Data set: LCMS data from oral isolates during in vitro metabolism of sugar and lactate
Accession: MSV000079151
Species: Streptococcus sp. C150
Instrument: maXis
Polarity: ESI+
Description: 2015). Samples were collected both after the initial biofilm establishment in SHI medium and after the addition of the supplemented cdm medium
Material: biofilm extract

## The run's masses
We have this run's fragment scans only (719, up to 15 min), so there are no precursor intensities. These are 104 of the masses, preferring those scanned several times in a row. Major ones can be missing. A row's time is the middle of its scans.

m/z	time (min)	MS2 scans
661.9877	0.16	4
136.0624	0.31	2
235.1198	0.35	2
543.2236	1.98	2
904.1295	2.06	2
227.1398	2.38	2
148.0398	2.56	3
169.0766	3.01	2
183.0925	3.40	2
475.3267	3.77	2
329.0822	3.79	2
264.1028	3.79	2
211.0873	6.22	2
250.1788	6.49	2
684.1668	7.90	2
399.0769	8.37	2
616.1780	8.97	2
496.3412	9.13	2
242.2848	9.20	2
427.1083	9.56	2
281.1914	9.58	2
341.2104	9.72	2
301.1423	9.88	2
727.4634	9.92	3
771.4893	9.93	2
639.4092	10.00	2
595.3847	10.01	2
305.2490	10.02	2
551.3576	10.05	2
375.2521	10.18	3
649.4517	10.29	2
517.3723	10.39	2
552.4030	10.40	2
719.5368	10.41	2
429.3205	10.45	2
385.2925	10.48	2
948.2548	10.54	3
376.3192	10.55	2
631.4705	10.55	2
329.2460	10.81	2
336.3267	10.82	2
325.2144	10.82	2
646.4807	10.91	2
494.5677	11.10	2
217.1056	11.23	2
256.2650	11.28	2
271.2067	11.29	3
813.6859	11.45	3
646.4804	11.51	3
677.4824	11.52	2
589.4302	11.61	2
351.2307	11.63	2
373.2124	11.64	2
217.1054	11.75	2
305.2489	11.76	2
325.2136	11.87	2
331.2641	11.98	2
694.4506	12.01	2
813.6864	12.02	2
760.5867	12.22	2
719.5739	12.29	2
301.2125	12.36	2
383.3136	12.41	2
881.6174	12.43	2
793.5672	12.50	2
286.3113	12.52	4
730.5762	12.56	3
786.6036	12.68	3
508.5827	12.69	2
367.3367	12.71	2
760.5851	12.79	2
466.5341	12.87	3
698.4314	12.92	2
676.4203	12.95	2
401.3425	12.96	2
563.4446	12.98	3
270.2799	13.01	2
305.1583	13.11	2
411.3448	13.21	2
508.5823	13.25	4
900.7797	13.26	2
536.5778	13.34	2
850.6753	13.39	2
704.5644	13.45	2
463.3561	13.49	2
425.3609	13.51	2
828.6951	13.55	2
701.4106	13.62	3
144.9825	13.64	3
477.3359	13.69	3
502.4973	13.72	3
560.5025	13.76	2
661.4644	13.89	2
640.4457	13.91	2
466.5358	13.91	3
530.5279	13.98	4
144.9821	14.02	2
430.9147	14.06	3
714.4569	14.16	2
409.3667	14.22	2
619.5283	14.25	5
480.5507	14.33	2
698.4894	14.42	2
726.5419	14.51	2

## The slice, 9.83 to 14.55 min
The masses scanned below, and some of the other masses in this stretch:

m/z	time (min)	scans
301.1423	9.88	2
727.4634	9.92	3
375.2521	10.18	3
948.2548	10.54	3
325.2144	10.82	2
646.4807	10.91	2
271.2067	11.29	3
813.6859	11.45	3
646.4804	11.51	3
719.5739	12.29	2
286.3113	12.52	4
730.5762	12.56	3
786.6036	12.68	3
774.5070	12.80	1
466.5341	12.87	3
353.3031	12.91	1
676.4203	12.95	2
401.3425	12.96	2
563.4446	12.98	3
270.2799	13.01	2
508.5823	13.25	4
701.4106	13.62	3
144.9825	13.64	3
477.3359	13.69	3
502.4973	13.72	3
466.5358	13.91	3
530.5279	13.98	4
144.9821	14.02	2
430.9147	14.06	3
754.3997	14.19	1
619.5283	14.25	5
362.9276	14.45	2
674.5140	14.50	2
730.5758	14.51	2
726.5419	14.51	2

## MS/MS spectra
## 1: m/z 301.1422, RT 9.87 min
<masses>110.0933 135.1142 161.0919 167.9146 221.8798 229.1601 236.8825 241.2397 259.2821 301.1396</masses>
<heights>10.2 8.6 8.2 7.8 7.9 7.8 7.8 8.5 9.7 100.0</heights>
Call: Best ion formula, uncertain: C13H21N2O6+. This spectrum alone may not be enough to confirm it.

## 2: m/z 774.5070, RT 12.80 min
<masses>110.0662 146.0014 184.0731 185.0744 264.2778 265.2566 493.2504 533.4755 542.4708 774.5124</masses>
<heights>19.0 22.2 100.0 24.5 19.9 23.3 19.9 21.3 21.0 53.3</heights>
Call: Best ion formula, uncertain: C44H73NO8P+.

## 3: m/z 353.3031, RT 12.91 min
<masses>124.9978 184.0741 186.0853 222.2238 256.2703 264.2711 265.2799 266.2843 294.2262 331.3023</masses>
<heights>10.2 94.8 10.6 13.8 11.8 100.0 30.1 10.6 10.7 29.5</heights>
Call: Precursor loses C3H9N to 294.2262.

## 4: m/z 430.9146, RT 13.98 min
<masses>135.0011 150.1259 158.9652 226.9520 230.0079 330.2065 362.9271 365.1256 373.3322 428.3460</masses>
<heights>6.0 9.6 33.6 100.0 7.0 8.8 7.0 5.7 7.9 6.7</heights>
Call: Reads as salt cluster ion.

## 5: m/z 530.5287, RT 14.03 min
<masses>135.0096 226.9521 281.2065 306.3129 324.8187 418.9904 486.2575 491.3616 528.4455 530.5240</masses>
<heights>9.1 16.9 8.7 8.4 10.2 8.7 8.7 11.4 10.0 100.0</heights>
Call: Best ion formula, uncertain: C34H69NNaO+. Another ion of the same compound would help confirm this.

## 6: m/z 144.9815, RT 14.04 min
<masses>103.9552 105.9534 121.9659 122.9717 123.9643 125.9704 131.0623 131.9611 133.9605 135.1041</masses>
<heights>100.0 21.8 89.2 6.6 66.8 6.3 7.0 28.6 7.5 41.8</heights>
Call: Reads as inorganic or metal-containing ion.

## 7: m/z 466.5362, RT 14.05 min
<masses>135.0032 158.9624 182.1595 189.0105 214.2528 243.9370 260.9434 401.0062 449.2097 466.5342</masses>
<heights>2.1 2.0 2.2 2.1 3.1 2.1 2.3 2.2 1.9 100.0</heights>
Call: Best ion formula, uncertain: C32H68N+.

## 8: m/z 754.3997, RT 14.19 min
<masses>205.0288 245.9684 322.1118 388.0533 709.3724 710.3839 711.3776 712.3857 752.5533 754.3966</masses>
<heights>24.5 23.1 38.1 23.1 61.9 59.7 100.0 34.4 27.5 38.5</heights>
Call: Precursor loses C2H2O to 712.3857, CH3NO to 709.3724.

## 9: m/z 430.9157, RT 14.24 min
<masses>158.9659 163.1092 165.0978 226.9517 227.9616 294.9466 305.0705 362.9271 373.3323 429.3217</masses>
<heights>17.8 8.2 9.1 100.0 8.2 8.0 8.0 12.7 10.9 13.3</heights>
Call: Reads as salt cluster ion. This scan alone may not settle the call.

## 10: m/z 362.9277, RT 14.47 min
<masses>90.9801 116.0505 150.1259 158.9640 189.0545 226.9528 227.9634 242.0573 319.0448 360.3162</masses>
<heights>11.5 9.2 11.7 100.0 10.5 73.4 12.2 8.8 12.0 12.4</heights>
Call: Reads as salt cluster ion. This scan alone may not settle the call.

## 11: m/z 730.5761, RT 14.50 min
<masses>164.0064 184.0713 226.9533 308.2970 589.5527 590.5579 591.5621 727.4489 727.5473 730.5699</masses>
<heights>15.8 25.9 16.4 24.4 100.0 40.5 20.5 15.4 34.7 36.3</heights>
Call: Best ion formula, uncertain: C41H81NO7P+. Likely class: Glycerophospholipids.
Peak assignments: 730.5699 = C41H81NO7P+ (precursor); 589.5527 = C39H73O3+; 308.2970 = C20H38NO+; 184.0713 = C5H15NO4P+

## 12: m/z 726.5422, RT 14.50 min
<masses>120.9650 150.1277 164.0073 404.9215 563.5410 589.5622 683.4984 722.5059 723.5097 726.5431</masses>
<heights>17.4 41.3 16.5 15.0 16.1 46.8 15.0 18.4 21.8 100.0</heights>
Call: Best ion formula, uncertain: C39H78NNaO7P+. Another ion of the same compound would help confirm this.

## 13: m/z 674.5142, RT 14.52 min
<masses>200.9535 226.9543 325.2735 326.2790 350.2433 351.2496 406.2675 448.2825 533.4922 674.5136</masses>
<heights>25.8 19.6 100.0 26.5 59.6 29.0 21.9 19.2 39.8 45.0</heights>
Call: A weak lead: PE O-32:2, C37H72NO7P, [M+H]+.
Peak assignments: 674.5136 = C37H73NO7P+ (precursor); 533.4922 = C35H65O3+; 448.2825 = C22H43NO6P+; 406.2675 = C20H41NO5P+; 325.2735 = C20H37O3+

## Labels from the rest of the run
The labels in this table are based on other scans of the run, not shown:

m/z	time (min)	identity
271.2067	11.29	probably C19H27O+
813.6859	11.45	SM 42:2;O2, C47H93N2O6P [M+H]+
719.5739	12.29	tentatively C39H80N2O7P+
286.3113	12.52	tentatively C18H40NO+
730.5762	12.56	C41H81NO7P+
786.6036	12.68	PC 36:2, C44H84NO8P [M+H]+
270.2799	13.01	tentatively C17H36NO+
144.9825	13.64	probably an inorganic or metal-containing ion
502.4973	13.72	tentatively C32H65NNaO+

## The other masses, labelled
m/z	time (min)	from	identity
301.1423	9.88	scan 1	tentatively C13H21N2O6+
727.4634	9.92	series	probably a PEG-type polymer or detergent, one of a series with steps of C2H4O
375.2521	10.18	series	probably a PEG-type polymer or detergent, one of a series with steps of C2H4O
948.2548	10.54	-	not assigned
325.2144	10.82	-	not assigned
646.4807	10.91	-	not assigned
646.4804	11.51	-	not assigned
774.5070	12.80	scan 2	tentatively C44H73NO8P+
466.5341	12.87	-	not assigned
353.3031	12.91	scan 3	not assigned
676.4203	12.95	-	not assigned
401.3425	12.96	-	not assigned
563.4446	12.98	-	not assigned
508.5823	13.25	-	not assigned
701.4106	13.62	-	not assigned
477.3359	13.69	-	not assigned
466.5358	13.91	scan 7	tentatively C32H68N+
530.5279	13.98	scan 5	tentatively C34H69NNaO+
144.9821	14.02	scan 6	probably an inorganic or metal-containing ion
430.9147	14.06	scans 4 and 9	probably a salt cluster ion
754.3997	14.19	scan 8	not assigned
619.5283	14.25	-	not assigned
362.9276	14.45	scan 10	probably a salt cluster ion
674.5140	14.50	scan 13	tentatively PE O-32:2, C37H72NO7P [M+H]+
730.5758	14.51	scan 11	tentatively C41H81NO7P+
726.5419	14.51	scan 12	tentatively C39H78NNaO7P+